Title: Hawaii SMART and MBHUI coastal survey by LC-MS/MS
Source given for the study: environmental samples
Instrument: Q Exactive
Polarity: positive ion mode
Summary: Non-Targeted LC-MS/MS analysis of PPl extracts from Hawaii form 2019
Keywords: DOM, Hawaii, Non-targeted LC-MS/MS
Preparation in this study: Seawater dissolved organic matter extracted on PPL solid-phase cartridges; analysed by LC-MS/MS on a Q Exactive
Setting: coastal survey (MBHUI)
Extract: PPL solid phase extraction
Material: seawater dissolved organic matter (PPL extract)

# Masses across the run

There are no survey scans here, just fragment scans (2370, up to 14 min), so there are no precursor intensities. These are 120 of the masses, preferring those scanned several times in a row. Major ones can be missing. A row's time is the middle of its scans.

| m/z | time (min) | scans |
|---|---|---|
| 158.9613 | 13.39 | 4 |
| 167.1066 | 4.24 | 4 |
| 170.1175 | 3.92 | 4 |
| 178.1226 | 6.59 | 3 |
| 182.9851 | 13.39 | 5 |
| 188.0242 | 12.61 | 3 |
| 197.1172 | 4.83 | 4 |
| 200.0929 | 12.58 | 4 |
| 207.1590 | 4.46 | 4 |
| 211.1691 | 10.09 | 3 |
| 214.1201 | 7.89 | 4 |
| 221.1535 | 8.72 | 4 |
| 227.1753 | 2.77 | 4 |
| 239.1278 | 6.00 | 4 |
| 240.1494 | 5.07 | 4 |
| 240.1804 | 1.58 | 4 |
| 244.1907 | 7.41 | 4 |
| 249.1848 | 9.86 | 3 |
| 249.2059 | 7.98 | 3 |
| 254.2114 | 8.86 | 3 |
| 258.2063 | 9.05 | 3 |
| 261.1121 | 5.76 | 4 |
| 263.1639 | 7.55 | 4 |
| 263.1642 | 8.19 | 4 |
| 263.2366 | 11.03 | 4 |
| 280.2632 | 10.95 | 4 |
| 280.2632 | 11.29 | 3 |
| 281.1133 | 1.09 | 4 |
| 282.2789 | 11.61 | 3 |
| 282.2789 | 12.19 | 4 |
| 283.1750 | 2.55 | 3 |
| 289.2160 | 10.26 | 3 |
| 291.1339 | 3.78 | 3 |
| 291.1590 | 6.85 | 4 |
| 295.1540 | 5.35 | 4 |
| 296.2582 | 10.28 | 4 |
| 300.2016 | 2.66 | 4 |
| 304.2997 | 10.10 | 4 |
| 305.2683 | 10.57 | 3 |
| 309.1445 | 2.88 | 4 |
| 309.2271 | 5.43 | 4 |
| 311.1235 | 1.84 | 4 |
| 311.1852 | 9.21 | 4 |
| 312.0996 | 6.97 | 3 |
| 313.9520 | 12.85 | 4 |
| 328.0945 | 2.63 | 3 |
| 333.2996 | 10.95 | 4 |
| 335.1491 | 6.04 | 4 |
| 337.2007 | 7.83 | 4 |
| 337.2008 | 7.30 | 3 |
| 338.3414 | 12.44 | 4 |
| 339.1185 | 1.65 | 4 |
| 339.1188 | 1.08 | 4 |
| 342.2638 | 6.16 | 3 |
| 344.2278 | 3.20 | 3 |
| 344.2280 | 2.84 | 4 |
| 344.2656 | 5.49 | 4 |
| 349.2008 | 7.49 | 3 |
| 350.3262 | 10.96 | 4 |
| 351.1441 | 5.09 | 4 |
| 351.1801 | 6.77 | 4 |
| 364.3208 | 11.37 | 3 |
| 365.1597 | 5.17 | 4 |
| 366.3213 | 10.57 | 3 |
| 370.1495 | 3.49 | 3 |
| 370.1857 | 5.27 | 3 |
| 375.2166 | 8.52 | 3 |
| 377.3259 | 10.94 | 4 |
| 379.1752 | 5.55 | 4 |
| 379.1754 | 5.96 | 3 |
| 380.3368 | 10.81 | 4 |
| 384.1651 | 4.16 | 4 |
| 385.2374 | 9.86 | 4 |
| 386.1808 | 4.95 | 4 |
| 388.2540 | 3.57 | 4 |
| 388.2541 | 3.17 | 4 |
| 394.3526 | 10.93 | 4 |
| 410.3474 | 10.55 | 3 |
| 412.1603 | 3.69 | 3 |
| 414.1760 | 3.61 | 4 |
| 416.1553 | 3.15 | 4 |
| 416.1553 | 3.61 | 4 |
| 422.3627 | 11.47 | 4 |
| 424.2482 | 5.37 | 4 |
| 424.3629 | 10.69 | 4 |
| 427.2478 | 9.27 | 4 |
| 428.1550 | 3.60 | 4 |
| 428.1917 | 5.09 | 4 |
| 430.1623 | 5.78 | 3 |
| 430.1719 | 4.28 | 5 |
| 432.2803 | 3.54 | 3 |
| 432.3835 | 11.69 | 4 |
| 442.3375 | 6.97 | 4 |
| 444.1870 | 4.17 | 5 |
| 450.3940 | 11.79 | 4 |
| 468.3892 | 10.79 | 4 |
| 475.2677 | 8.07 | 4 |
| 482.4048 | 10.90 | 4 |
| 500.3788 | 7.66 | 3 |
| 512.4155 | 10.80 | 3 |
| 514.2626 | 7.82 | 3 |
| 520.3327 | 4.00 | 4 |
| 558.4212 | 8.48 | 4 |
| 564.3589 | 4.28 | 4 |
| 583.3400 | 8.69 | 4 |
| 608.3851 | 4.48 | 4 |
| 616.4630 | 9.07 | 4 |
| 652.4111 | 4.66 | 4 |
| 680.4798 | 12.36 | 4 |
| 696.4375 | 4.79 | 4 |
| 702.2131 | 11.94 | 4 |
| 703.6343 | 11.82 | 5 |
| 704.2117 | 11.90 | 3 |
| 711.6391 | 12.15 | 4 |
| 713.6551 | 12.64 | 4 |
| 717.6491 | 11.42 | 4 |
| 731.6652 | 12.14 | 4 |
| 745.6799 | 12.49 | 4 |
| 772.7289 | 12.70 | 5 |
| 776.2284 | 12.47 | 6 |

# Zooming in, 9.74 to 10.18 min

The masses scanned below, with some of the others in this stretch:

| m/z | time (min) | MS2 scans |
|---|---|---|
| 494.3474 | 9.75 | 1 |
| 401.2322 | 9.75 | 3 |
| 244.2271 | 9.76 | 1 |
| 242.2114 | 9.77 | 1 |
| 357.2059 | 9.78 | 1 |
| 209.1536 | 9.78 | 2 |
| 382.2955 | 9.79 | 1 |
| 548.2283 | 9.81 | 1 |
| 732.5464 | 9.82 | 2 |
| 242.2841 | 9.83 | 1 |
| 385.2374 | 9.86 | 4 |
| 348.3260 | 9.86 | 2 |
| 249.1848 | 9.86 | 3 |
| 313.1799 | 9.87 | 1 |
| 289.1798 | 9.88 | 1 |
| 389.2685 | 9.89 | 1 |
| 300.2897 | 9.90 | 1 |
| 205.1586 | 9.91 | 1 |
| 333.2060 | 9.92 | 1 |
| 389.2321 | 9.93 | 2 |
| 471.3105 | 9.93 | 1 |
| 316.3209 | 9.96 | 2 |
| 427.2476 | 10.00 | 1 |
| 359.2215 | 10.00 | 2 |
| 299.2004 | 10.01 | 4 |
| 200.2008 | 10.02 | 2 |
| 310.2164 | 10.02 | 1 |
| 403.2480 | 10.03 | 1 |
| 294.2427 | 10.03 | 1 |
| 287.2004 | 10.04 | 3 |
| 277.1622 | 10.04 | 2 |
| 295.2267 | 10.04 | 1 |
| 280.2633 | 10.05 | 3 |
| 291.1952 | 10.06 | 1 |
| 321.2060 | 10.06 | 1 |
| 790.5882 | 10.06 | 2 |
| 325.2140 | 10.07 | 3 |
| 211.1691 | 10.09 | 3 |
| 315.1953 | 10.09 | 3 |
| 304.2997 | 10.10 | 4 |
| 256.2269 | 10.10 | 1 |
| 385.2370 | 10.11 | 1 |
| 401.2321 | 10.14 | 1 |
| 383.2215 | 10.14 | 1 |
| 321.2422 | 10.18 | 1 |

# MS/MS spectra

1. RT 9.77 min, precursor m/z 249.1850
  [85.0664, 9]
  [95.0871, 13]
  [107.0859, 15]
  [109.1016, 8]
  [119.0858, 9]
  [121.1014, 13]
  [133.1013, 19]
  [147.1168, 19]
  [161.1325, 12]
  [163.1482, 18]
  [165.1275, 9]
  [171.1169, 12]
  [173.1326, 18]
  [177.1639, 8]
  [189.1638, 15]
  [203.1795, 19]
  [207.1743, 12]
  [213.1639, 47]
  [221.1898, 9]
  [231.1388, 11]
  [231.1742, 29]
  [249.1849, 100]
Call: Composition C16H25O2+; not identified further.
Peak assignments:
- 107.0859 C8H11+ (C8H14O2 lost)
- 109.1016 C8H13+ (C8H12O2 lost)
- 119.0858 C9H11+ (C7H14O2 lost)
- 147.1168 C11H15+ (C5H10O2 lost)
- 161.1325 C12H17+ (C4H8O2 lost)
- 163.1482 C12H19+ (C4H6O2 lost)
- 165.1275 C11H17O+ (C5H8O lost)
- 171.1169 C13H15+
- 173.1326 C13H17+ (C3H8O2 lost)
- 177.1639 C13H21+ (C3H4O2 lost)
- 189.1638 C14H21+ (C2H4O2 lost)
- 203.1795 C15H23+ (CH2O2 lost)
- 207.1743 C14H23O+ (C2H2O lost)
- 213.1639 C16H21+ (2 H2O lost)
- 221.1898 C15H25O+ (CO lost)
- 231.1742 C16H23O+ (H2O lost)
- 249.1849 precursor

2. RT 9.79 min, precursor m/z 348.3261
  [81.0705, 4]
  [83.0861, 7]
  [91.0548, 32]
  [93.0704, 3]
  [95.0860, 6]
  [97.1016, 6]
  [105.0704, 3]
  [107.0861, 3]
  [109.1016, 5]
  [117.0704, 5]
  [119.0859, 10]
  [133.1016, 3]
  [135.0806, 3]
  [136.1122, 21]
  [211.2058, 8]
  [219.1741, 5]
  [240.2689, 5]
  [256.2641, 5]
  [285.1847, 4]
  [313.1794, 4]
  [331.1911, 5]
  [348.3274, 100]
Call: Composition C23H42NO+; not identified further. Likely class: Benzene and substituted derivatives.
Peak assignments:
- 81.0705 C6H9+
- 83.0861 C6H11+
- 91.0548 C7H7+
- 93.0704 C7H9+
- 95.0860 C7H11+
- 97.1016 C7H13+
- 105.0704 C8H9+
- 107.0861 C8H11+
- 109.1016 C8H13+
- 117.0704 C9H9+
- 119.0859 C9H11+
- 135.0806 C9H11O+
- 136.1122 C9H14N+
- 211.2058 C14H27O+ (C9H15N lost)
- 219.1741 C15H23O+ (C8H19N lost)
- 240.2689 C16H34N+ (C7H8O lost)
- 256.2641 C16H34NO+ (C7H8 lost)
- 348.3274 precursor

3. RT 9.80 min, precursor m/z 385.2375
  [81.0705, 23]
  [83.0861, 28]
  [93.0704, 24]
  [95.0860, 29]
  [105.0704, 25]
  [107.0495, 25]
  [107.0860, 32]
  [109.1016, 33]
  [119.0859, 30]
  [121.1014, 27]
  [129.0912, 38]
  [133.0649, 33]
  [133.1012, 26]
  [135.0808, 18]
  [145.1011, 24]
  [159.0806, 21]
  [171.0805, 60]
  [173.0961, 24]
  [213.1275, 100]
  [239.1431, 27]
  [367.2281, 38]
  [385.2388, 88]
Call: Composition C24H33O4+; not identified further.
Peak assignments:
- 81.0705 C6H9+
- 83.0861 C6H11+
- 93.0704 C7H9+
- 95.0860 C7H11+
- 105.0704 C8H9+
- 107.0495 C7H7O+
- 107.0860 C8H11+
- 109.1016 C8H13+
- 119.0859 C9H11+
- 129.0912 C7H13O2+
- 133.0649 C9H9O+
- 135.0808 C9H11O+
- 159.0806 C11H11O+
- 171.0805 C12H11O+
- 173.0961 C12H13O+
- 213.1275 C15H17O+ (C9H16O3 lost)
- 239.1431 C17H19O+ (C7H14O3 lost)
- 367.2281 C24H31O3+ (H2O lost)
- 385.2388 precursor

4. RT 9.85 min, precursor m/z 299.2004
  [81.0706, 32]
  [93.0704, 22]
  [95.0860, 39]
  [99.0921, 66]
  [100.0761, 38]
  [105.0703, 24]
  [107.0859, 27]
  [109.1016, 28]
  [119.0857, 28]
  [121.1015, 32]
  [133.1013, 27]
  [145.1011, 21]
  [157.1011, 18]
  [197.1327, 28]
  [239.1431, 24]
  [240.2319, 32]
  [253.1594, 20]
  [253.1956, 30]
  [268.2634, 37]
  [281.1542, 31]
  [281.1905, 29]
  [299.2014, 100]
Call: Composition C20H27O2+; not identified further.
Peak assignments:
- 81.0706 C6H9+
- 93.0704 C7H9+
- 95.0860 C7H11+
- 105.0703 C8H9+ (C12H18O2 lost)
- 107.0859 C8H11+ (C12H16O2 lost)
- 109.1016 C8H13+ (C12H14O2 lost)
- 119.0857 C9H11+ (C11H16O2 lost)
- 157.1011 C12H13+ (C8H14O2 lost)
- 197.1327 C15H17+ (C5H10O2 lost)
- 239.1431 C17H19O+ (C3H8O lost)
- 253.1594 C18H21O+ (C2H6O lost)
- 253.1956 C19H25+ (CH2O2 lost)
- 281.1905 C20H25O+ (H2O lost)
- 299.2014 precursor

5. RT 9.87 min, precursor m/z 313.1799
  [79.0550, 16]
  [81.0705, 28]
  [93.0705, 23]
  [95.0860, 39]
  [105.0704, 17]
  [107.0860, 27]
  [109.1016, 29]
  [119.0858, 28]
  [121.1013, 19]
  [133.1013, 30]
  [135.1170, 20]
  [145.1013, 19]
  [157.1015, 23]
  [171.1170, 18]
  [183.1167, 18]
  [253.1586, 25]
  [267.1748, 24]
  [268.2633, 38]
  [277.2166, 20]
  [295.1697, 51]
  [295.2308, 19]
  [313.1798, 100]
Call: Composition C20H25O3+; not identified further.
Peak assignments:
- 79.0550 C6H7+
- 81.0705 C6H9+
- 93.0705 C7H9+
- 95.0860 C7H11+
- 105.0704 C8H9+
- 107.0860 C8H11+
- 109.1016 C8H13+
- 119.0858 C9H11+ (C11H14O3 lost)
- 135.1170 C10H15+ (C10H10O3 lost)
- 157.1015 C12H13+ (C8H12O3 lost)
- 171.1170 C13H15+ (C7H10O3 lost)
- 183.1167 C14H15+ (C6H10O3 lost)
- 253.1586 C18H21O+ (C2H4O2 lost)
- 267.1748 C19H23O+ (CH2O2 lost)
- 295.1697 C20H23O2+ (H2O lost)
- 313.1798 precursor

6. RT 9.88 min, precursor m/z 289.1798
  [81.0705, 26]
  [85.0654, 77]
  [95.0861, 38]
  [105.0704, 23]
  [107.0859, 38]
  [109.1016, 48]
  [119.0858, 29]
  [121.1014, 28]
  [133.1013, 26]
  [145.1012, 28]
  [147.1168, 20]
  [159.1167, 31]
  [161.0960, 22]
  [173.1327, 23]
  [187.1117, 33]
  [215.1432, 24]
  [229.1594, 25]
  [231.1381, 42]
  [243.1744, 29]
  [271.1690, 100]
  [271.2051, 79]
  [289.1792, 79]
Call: Composition C18H25O3+; not identified further.
Peak assignments:
- 81.0705 C6H9+
- 85.0654 C5H9O+
- 95.0861 C7H11+ (C11H14O3 lost)
- 105.0704 C8H9+ (C10H16O3 lost)
- 107.0859 C8H11+ (C10H14O3 lost)
- 109.1016 C8H13+ (C10H12O3 lost)
- 119.0858 C9H11+ (C9H14O3 lost)
- 147.1168 C11H15+ (C7H10O3 lost)
- 159.1167 C12H15+ (C6H10O3 lost)
- 161.0960 C11H13O+ (C7H12O2 lost)
- 173.1327 C13H17+ (C5H8O3 lost)
- 187.1117 C13H15O+ (C5H10O2 lost)
- 215.1432 C15H19O+ (C3H6O2 lost)
- 229.1594 C16H21O+ (C2H4O2 lost)
- 231.1381 C15H19O2+ (C3H6O lost)
- 243.1744 C17H23O+ (CH2O2 lost)
- 271.1690 C18H23O2+ (H2O lost)
- 289.1792 precursor

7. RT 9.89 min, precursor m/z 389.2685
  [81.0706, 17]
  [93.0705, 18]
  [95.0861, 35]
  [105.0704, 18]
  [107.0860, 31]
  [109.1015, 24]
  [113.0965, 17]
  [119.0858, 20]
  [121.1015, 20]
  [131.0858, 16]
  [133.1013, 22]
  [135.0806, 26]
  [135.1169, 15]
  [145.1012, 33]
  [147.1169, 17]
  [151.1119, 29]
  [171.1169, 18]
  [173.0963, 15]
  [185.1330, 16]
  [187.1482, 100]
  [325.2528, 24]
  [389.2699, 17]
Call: Likely formula C24H36O4 ([M+H]+, ion C24H37O4+).
Peak assignments:
- 81.0706 C6H9+
- 93.0705 C7H9+
- 95.0861 C7H11+
- 105.0704 C8H9+
- 107.0860 C8H11+
- 109.1015 C8H13+
- 113.0965 C7H13O+
- 119.0858 C9H11+
- 131.0858 C10H11+
- 135.0806 C9H11O+
- 135.1169 C10H15+
- 147.1169 C11H15+
- 151.1119 C10H15O+
- 171.1169 C13H15+
- 173.0963 C12H13O+
- 185.1330 C14H17+
- 187.1482 C14H19+
- 325.2528 C23H33O+ (CH2O2 + H2O lost)
- 389.2699 precursor
Chance of each structure for C24H36O4 [M+H]+:
- 3,12-Diketocholanic acid, CC(CCC(=O)O)C1CCC2C3CCC4CC(=O)CCC4(C)C3CC(=O)C12C 26%
- CC(C)C1=CC23CCC4C(C)(C(=O)O)CCCC4(C)C2CC1CC(OC=O)C3 12%
- 3,6-Diketocholanic acid, CC(CCC(=O)O)C1CCC2C3CC(=O)C4CC(=O)CCC4(C)C3CCC12C 8%
- C=C1CC2CCCC(C)CC(C)C3OC4C(C)(C(=O)OC24CC1C)C(=O)C3C 6%
- 7,12-Dioxo-5beta-cholan-24-oic acid, CC(CCC(=O)O)C1CCC2C3C(=O)CC4CCCCC4(C)C3CC(=O)C12C 3%
- none of these 45%

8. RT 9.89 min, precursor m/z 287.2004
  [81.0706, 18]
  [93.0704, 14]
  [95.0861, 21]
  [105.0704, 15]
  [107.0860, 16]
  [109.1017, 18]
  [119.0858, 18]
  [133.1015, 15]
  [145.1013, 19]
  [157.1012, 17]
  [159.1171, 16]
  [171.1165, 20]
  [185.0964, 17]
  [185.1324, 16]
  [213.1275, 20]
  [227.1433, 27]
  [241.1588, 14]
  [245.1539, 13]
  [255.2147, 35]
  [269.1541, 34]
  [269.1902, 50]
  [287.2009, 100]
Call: Composition C19H27O2+; not identified further.
Peak assignments:
- 81.0706 C6H9+
- 93.0704 C7H9+ (C12H18O2 lost)
- 95.0861 C7H11+ (C12H16O2 lost)
- 105.0704 C8H9+ (C11H18O2 lost)
- 107.0860 C8H11+ (C11H16O2 lost)
- 109.1017 C8H13+ (C11H14O2 lost)
- 119.0858 C9H11+ (C10H16O2 lost)
- 157.1012 C12H13+ (C7H14O2 lost)
- 159.1171 C12H15+ (C7H12O2 lost)
- 171.1165 C13H15+ (C6H12O2 lost)
- 185.0964 C13H13O+ (C6H14O lost)
- 185.1324 C14H17+ (C5H10O2 lost)
- 213.1275 C15H17O+ (C4H10O lost)
- 227.1433 C16H19O+ (C3H8O lost)
- 241.1588 C17H21O+ (C2H6O lost)
- 245.1539 C16H21O2+ (C3H6 lost)
- 269.1902 C19H25O+ (H2O lost)
- 287.2009 precursor

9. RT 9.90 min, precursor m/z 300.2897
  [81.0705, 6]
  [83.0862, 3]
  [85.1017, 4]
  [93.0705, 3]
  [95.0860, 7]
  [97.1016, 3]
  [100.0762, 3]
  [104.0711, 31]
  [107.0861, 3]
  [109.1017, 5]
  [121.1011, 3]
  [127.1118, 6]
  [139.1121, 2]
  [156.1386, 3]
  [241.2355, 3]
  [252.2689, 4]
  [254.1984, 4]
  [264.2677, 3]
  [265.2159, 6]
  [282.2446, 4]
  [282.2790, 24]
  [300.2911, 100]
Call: Likely formula C18H37NO2 ([M+H]+, ion C18H38NO2+).
Peak assignments:
- 81.0705 C6H9+
- 83.0862 C6H11+
- 85.1017 C6H13+
- 93.0705 C7H9+
- 95.0860 C7H11+
- 97.1016 C7H13+
- 100.0762 C5H10NO+
- 104.0711 C4H10NO2+ (C14H28 lost)
- 107.0861 C8H11+
- 109.1017 C8H13+
- 127.1118 C8H15O+ (C10H23NO lost)
- 139.1121 C9H15O+
- 156.1386 C9H18NO+ (C9H20O lost)
- 252.2689 C17H34N+ (CH4O2 lost)
- 282.2790 C18H36NO+ (H2O lost)
- 300.2911 precursor

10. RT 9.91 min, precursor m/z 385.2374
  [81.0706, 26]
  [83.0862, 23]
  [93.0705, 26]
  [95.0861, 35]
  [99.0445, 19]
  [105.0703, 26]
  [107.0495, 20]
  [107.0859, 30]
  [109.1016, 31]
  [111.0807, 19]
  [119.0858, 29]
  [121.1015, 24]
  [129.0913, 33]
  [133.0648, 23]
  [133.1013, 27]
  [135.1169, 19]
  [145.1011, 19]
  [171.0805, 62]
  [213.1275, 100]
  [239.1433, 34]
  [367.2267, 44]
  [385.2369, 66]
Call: Composition C24H33O4+; not identified further.
Peak assignments:
- 81.0706 C6H9+
- 83.0862 C6H11+
- 93.0705 C7H9+
- 95.0861 C7H11+
- 99.0445 C5H7O2+
- 105.0703 C8H9+
- 107.0495 C7H7O+
- 107.0859 C8H11+
- 109.1016 C8H13+
- 111.0807 C7H11O+
- 119.0858 C9H11+
- 129.0913 C7H13O2+
- 133.0648 C9H9O+
- 135.1169 C10H15+
- 171.0805 C12H11O+
- 213.1275 C15H17O+ (C9H16O3 lost)
- 239.1433 C17H19O+ (C7H14O3 lost)
- 367.2267 C24H31O3+ (H2O lost)
- 385.2369 precursor

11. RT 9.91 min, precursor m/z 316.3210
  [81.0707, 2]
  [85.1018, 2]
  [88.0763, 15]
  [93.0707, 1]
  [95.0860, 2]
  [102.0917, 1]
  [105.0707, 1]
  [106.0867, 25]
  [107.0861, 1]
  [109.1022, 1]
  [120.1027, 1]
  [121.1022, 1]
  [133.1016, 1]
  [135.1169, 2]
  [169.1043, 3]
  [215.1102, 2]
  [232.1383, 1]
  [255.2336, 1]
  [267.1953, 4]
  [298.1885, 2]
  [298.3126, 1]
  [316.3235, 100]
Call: Composition C19H42NO2+; not identified further.
Peak assignments:
- 81.0707 C6H9+
- 85.1018 C6H13+
- 93.0707 C7H9+
- 95.0860 C7H11+
- 107.0861 C8H11+
- 109.1022 C8H13+
- 135.1169 C10H15+
- 316.3235 precursor

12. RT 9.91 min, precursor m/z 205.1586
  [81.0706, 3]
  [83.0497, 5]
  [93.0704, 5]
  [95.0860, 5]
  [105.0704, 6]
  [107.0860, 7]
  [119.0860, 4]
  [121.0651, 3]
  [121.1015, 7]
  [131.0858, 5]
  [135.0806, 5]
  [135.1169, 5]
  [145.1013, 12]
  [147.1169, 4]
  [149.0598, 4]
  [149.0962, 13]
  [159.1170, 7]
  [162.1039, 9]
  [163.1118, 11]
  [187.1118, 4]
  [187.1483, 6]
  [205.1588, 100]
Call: Composition C14H21O+; not identified further.
Peak assignments:
- 81.0706 C6H9+ (C8H12O lost)
- 83.0497 C5H7O+ (C9H14 lost)
- 93.0704 C7H9+ (C7H12O lost)
- 95.0860 C7H11+ (C7H10O lost)
- 105.0704 C8H9+ (C6H12O lost)
- 107.0860 C8H11+ (C6H10O lost)
- 119.0860 C9H11+ (C5H10O lost)
- 121.0651 C8H9O+ (C6H12 lost)
- 131.0858 C10H11+ (C4H10O lost)
- 135.0806 C9H11O+ (C5H10 lost)
- 135.1169 C10H15+ (C4H6O lost)
- 147.1169 C11H15+ (C3H6O lost)
- 149.0962 C10H13O+ (C4H8 lost)
- 159.1170 C12H15+ (C2H6O lost)
- 162.1039 C11H14O+•
- 163.1118 C11H15O+ (C3H6 lost)
- 187.1483 C14H19+ (H2O lost)
- 205.1588 precursor

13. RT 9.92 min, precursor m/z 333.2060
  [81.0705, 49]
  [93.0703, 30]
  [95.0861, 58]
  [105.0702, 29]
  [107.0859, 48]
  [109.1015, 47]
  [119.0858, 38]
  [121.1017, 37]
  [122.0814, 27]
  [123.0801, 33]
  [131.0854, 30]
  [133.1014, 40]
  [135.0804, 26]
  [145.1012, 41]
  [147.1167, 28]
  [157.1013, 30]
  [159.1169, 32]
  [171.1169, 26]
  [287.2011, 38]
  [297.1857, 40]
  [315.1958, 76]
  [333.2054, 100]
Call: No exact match. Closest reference: a known compound, CC1CCC2(CO)C(C(=O)O)=CCCC2C1(C)CCC(CO)CCO ([M+H-2H2O]+ 319.2268), shifted by +13.9793 (+O -H2). That gives C20H29O4+. The formula is firmer than the structure.
Peak assignments:
- 81.0705 C6H9+
- 93.0703 C7H9+
- 95.0861 C7H11+
- 105.0702 C8H9+
- 107.0859 C8H11+
- 109.1015 C8H13+
- 119.0858 C9H11+
- 123.0801 C8H11O+
- 131.0854 C10H11+
- 135.0804 C9H11O+ (C11H18O3 lost)
- 147.1167 C11H15+ (C9H14O4 lost)
- 157.1013 C12H13+ (C8H16O4 lost)
- 159.1169 C12H15+ (C8H14O4 lost)
- 171.1169 C13H15+ (C7H14O4 lost)
- 287.2011 C19H27O2+ (CH2O2 lost)
- 297.1857 C20H25O2+ (2 H2O lost)
- 315.1958 C20H27O3+ (H2O lost)
- 333.2054 precursor

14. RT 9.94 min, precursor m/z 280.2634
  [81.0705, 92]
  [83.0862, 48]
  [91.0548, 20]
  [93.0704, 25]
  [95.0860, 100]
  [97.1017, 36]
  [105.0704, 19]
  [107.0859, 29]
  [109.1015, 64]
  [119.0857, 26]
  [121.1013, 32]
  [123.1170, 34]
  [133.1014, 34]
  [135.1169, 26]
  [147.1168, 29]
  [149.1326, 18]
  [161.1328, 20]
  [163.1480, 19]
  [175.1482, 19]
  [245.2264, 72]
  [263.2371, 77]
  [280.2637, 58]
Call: Composition C18H34NO+; not identified further.
Peak assignments:
- 81.0705 C6H9+ (C12H25NO lost)
- 83.0862 C6H11+ (C12H23NO lost)
- 91.0548 C7H7+
- 93.0704 C7H9+ (C11H25NO lost)
- 95.0860 C7H11+ (C11H23NO lost)
- 97.1017 C7H13+ (C11H21NO lost)
- 105.0704 C8H9+
- 107.0859 C8H11+ (C10H23NO lost)
- 109.1015 C8H13+ (C10H21NO lost)
- 119.0857 C9H11+
- 123.1170 C9H15+ (C9H19NO lost)
- 135.1169 C10H15+ (C8H19NO lost)
- 147.1168 C11H15+
- 149.1326 C11H17+ (C7H17NO lost)
- 163.1480 C12H19+ (C6H15NO lost)
- 245.2264 C18H29+ (H2O + NH3 lost)
- 263.2371 C18H31O+ (NH3 lost)
- 280.2637 precursor

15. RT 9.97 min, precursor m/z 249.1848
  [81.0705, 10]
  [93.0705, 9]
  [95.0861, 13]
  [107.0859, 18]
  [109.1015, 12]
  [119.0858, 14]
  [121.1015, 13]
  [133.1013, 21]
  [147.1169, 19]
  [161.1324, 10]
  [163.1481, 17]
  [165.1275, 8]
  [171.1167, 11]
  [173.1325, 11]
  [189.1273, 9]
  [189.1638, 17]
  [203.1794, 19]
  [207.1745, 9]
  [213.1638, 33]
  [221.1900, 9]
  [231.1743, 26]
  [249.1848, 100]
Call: Composition C16H25O2+; not identified further.
Peak assignments:
- 81.0705 C6H9+ (C10H16O2 lost)
- 93.0705 C7H9+ (C9H16O2 lost)
- 95.0861 C7H11+ (C9H14O2 lost)
- 107.0859 C8H11+ (C8H14O2 lost)
- 109.1015 C8H13+ (C8H12O2 lost)
- 119.0858 C9H11+ (C7H14O2 lost)
- 147.1169 C11H15+ (C5H10O2 lost)
- 161.1324 C12H17+ (C4H8O2 lost)
- 163.1481 C12H19+ (C4H6O2 lost)
- 165.1275 C11H17O+ (C5H8O lost)
- 171.1167 C13H15+
- 173.1325 C13H17+ (C3H8O2 lost)
- 189.1273 C13H17O+ (C3H8O lost)
- 189.1638 C14H21+ (C2H4O2 lost)
- 203.1794 C15H23+ (CH2O2 lost)
- 207.1745 C14H23O+ (C2H2O lost)
- 213.1638 C16H21+ (2 H2O lost)
- 221.1900 C15H25O+ (CO lost)
- 231.1743 C16H23O+ (H2O lost)
- 249.1848 precursor

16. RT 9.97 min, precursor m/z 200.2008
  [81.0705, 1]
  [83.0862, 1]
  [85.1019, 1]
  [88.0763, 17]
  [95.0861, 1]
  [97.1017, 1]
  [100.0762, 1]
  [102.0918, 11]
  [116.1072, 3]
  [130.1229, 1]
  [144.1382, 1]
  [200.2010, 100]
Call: [M+H]+ of C12H25NO; probably Dodecanamide, CCCCCCCCCCCC(N)=O or a near isomer.
Peak assignments:
- 81.0705 C6H9+
- 83.0862 C6H11+ (C6H15NO lost)
- 85.1019 C6H13+ (C6H13NO lost)
- 88.0763 C4H10NO+ (C8H16 lost)
- 95.0861 C7H11+
- 100.0762 C5H10NO+ (C7H16 lost)
- 102.0918 C5H12NO+ (C7H14 lost)
- 116.1072 C6H14NO+ (C6H12 lost)
- 130.1229 C7H16NO+ (C5H10 lost)
- 144.1382 C8H18NO+ (C4H8 lost)
- 200.2010 precursor

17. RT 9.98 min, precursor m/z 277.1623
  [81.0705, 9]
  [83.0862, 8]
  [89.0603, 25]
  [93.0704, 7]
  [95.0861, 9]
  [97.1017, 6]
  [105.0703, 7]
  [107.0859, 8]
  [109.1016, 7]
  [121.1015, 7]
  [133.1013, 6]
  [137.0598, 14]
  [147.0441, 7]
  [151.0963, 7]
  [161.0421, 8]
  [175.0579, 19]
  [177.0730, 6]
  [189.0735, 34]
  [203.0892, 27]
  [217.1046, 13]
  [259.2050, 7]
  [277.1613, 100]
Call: Tentative composition C17H25OS+. A better scan would help confirm this.
Peak assignments:
- 81.0705 C6H9+ (C11H16OS lost)
- 83.0862 C6H11+ (C11H14OS lost)
- 93.0704 C7H9+ (C10H16OS lost)
- 95.0861 C7H11+ (C10H14OS lost)
- 97.1017 C7H13+ (C10H12OS lost)
- 105.0703 C8H9+ (C9H16OS lost)
- 107.0859 C8H11+ (C9H14OS lost)
- 109.1016 C8H13+ (C9H12OS lost)
- 161.0421 C10H9S+ (C7H16O lost)
- 175.0579 C11H11S+ (C6H14O lost)
- 177.0730 C11H13S+ (C6H12O lost)
- 189.0735 C12H13S+ (C5H12O lost)
- 203.0892 C13H15S+ (C4H10O lost)
- 217.1046 C14H17S+ (C3H8O lost)
- 277.1613 precursor

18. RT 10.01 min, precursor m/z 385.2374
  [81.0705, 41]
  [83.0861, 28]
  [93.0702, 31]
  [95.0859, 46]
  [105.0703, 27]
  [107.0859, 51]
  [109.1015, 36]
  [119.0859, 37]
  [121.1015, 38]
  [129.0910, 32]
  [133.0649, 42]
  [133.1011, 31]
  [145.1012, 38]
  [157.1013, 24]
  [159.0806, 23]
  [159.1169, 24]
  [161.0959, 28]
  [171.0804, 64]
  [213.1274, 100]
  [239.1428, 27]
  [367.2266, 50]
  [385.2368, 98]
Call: Composition C24H33O4+; not identified further.
Peak assignments:
- 81.0705 C6H9+
- 83.0861 C6H11+
- 93.0702 C7H9+
- 95.0859 C7H11+
- 105.0703 C8H9+
- 107.0859 C8H11+
- 109.1015 C8H13+
- 119.0859 C9H11+
- 129.0910 C7H13O2+
- 133.0649 C9H9O+
- 157.1013 C12H13+
- 159.0806 C11H11O+
- 159.1169 C12H15+
- 161.0959 C11H13O+
- 171.0804 C12H11O+
- 213.1274 C15H17O+ (C9H16O3 lost)
- 239.1428 C17H19O+ (C7H14O3 lost)
- 367.2266 C24H31O3+ (H2O lost)
- 385.2368 precursor

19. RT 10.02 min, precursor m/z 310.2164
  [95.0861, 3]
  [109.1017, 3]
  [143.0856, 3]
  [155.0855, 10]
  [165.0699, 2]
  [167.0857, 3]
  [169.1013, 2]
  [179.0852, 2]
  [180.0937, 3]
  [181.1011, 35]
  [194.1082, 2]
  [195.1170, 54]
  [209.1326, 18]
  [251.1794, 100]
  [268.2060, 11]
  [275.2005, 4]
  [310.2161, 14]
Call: Composition C21H28NO+; not identified further.
Peak assignments:
- 155.0855 C12H11+ (C9H17NO lost)
- 181.1011 C14H13+ (C7H15NO lost)
- 195.1170 C15H15+ (C6H13NO lost)
- 209.1326 C16H17+ (C5H11NO lost)
- 251.1794 C19H23+ (C2H5NO lost)
- 268.2060 C19H26N+ (C2H2O lost)
- 310.2161 precursor

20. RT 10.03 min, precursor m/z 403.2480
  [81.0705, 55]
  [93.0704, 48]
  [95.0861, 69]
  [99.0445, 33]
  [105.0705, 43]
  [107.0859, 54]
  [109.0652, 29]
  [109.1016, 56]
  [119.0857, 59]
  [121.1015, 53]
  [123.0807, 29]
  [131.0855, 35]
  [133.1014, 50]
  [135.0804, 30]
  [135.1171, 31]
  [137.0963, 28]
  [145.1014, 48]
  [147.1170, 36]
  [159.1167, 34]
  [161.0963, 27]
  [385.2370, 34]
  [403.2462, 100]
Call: Tentative: Gamabufotalin (C24H34O5, [M+H]+), CC12CCC(O)CC1CCC1C2C(O)CC2(C)C(c3ccc(=O)oc3)CCC12O, or a close isomer.
Peak assignments:
- 81.0705 C6H9+
- 93.0704 C7H9+
- 95.0861 C7H11+
- 105.0705 C8H9+
- 107.0859 C8H11+
- 109.1016 C8H13+
- 119.0857 C9H11+
- 131.0855 C10H11+
- 135.1171 C10H15+
- 147.1170 C11H15+
- 159.1167 C12H15+
- 161.0963 C11H13O+
- 403.2462 precursor

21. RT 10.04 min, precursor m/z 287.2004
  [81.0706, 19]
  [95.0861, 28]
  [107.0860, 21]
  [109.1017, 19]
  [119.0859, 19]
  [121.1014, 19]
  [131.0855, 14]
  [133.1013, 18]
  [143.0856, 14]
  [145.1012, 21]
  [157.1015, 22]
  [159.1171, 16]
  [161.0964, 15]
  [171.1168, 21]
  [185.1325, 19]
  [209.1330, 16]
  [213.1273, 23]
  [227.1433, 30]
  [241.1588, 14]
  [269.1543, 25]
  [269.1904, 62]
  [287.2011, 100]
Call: Composition C19H27O2+; not identified further.
Peak assignments:
- 81.0706 C6H9+
- 95.0861 C7H11+ (C12H16O2 lost)
- 107.0860 C8H11+ (C11H16O2 lost)
- 109.1017 C8H13+ (C11H14O2 lost)
- 119.0859 C9H11+ (C10H16O2 lost)
- 131.0855 C10H11+ (C9H16O2 lost)
- 143.0856 C11H11+ (C8H16O2 lost)
- 157.1015 C12H13+ (C7H14O2 lost)
- 159.1171 C12H15+ (C7H12O2 lost)
- 161.0964 C11H13O+ (C8H14O lost)
- 171.1168 C13H15+ (C6H12O2 lost)
- 185.1325 C14H17+ (C5H10O2 lost)
- 209.1330 C16H17+
- 213.1273 C15H17O+ (C4H10O lost)
- 227.1433 C16H19O+ (C3H8O lost)
- 241.1588 C17H21O+ (C2H6O lost)
- 269.1904 C19H25O+ (H2O lost)
- 287.2011 precursor

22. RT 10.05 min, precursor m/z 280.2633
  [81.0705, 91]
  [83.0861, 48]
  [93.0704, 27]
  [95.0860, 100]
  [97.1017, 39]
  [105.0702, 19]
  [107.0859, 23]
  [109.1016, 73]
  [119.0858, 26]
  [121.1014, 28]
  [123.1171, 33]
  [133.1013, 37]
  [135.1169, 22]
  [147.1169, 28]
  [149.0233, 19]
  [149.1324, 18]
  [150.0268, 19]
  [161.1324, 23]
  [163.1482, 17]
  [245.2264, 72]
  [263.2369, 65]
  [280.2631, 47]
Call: Composition C18H34NO+; not identified further.
Peak assignments:
- 81.0705 C6H9+ (C12H25NO lost)
- 83.0861 C6H11+ (C12H23NO lost)
- 93.0704 C7H9+ (C11H25NO lost)
- 95.0860 C7H11+ (C11H23NO lost)
- 97.1017 C7H13+ (C11H21NO lost)
- 105.0702 C8H9+
- 107.0859 C8H11+ (C10H23NO lost)
- 109.1016 C8H13+ (C10H21NO lost)
- 119.0858 C9H11+
- 123.1171 C9H15+ (C9H19NO lost)
- 135.1169 C10H15+ (C8H19NO lost)
- 147.1169 C11H15+
- 149.1324 C11H17+ (C7H17NO lost)
- 163.1482 C12H19+ (C6H15NO lost)
- 245.2264 C18H29+ (H2O + NH3 lost)
- 263.2369 C18H31O+ (NH3 lost)
- 280.2631 precursor

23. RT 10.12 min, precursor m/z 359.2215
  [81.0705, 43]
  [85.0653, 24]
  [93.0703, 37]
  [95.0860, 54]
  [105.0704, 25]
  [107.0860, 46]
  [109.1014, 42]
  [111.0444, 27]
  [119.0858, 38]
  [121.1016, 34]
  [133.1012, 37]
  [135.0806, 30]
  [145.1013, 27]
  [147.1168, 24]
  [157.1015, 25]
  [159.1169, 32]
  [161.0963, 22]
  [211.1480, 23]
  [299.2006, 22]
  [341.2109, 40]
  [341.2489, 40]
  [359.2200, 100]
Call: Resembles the [M+H]+ spectrum of Medrysone (CC(=O)C1CCC2C3CC(C)C4=CC(=O)CCC4(C)C3C(O)CC12C, m/z 345.2424); the precursor differs by +O -H2. Formula C22H30O4, [M+H]+. The scaffold is a hypothesis.
Peak assignments:
- 81.0705 C6H9+
- 85.0653 C5H9O+
- 93.0703 C7H9+
- 95.0860 C7H11+
- 105.0704 C8H9+
- 107.0860 C8H11+
- 109.1014 C8H13+
- 111.0444 C6H7O2+
- 119.0858 C9H11+
- 135.0806 C9H11O+
- 147.1168 C11H15+
- 157.1015 C12H13+
- 159.1169 C12H15+
- 161.0963 C11H13O+ (C11H18O3 lost)
- 299.2006 C20H27O2+ (C2H4O2 lost)
- 341.2109 C22H29O3+ (H2O lost)
- 359.2200 precursor

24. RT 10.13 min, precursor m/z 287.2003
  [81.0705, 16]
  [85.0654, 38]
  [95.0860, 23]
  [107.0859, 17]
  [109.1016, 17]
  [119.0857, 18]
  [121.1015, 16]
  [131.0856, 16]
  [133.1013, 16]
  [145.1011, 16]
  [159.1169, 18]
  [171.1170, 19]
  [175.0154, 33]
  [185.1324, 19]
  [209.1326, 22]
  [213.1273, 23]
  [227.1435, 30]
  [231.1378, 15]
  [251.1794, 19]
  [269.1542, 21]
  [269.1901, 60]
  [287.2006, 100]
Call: Composition C19H27O2+; not identified further.
Peak assignments:
- 81.0705 C6H9+
- 85.0654 C5H9O+
- 95.0860 C7H11+ (C12H16O2 lost)
- 107.0859 C8H11+ (C11H16O2 lost)
- 109.1016 C8H13+ (C11H14O2 lost)
- 119.0857 C9H11+ (C10H16O2 lost)
- 131.0856 C10H11+ (C9H16O2 lost)
- 159.1169 C12H15+ (C7H12O2 lost)
- 171.1170 C13H15+ (C6H12O2 lost)
- 185.1324 C14H17+ (C5H10O2 lost)
- 209.1326 C16H17+
- 213.1273 C15H17O+ (C4H10O lost)
- 227.1435 C16H19O+ (C3H8O lost)
- 231.1378 C15H19O2+ (C4H8 lost)
- 251.1794 C19H23+ (2 H2O lost)
- 269.1901 C19H25O+ (H2O lost)
- 287.2006 precursor

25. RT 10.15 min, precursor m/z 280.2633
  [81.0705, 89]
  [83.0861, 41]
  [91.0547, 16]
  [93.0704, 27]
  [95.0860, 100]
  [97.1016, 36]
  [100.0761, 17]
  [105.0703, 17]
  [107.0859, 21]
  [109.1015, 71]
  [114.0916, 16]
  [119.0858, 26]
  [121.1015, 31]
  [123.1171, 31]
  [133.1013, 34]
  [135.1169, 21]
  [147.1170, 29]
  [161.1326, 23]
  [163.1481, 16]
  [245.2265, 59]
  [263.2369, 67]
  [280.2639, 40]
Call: Composition C18H34NO+; not identified further.
Peak assignments:
- 81.0705 C6H9+ (C12H25NO lost)
- 83.0861 C6H11+ (C12H23NO lost)
- 91.0547 C7H7+
- 93.0704 C7H9+ (C11H25NO lost)
- 95.0860 C7H11+ (C11H23NO lost)
- 97.1016 C7H13+ (C11H21NO lost)
- 100.0761 C5H10NO+ (C13H24 lost)
- 105.0703 C8H9+
- 107.0859 C8H11+ (C10H23NO lost)
- 109.1015 C8H13+ (C10H21NO lost)
- 114.0916 C6H12NO+ (C12H22 lost)
- 119.0858 C9H11+
- 123.1171 C9H15+ (C9H19NO lost)
- 135.1169 C10H15+ (C8H19NO lost)
- 147.1170 C11H15+
- 163.1481 C12H19+ (C6H15NO lost)
- 245.2265 C18H29+ (H2O + NH3 lost)
- 263.2369 C18H31O+ (NH3 lost)
- 280.2639 precursor

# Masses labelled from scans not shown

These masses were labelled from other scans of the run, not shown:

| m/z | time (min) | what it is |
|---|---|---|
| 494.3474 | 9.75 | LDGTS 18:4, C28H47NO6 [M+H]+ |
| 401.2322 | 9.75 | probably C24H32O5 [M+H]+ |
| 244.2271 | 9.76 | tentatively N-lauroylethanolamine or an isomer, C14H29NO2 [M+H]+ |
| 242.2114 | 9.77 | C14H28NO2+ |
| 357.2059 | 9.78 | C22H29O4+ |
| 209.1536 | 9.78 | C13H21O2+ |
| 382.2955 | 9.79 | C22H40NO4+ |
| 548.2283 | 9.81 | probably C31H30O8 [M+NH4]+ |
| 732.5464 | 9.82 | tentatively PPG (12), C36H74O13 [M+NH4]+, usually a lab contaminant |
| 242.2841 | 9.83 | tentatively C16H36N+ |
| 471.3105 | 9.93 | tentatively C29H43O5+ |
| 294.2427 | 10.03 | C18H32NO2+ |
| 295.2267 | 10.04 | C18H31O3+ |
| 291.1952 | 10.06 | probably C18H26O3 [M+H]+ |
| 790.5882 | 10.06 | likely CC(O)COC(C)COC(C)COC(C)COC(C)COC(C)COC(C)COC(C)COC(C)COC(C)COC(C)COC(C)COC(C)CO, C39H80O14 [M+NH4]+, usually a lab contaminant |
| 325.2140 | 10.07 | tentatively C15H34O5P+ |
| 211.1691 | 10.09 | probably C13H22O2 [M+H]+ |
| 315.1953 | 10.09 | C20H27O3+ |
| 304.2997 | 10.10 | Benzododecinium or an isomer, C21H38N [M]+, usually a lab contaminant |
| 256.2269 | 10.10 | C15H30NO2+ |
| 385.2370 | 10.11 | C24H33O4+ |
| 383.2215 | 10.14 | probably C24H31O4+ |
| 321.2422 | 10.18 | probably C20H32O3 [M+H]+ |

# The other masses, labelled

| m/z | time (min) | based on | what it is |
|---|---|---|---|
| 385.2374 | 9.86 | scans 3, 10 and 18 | C24H33O4+ |
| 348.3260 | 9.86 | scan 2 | C23H42NO+ |
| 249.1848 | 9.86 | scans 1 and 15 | C16H25O2+ |
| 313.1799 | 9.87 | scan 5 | C20H25O3+ |
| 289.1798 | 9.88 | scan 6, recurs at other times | C18H25O3+ (perhaps background, or a peak's tail) |
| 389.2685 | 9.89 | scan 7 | probably C24H36O4 [M+H]+ |
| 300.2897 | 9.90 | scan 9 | probably C18H37NO2 [M+H]+ |
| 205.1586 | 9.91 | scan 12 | C14H21O+ |
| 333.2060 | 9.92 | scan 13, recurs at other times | C20H29O4+ (perhaps background, or a peak's tail) |
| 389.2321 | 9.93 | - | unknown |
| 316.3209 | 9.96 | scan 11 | C19H42NO2+ |
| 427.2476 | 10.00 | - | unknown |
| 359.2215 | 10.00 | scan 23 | probably C22H30O4 [M+H]+ |
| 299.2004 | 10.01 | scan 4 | C20H27O2+ |
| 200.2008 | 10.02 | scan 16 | likely Dodecanamide or an isomer, C12H25NO [M+H]+, usually a lab contaminant |
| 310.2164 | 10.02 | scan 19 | C21H28NO+ |
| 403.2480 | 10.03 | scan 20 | tentatively Gamabufotalin or an isomer, C24H34O5 [M+H]+ |
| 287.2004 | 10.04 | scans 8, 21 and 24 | C19H27O2+ |
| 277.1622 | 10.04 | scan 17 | tentatively C17H25OS+ |
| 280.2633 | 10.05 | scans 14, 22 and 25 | C18H34NO+ |
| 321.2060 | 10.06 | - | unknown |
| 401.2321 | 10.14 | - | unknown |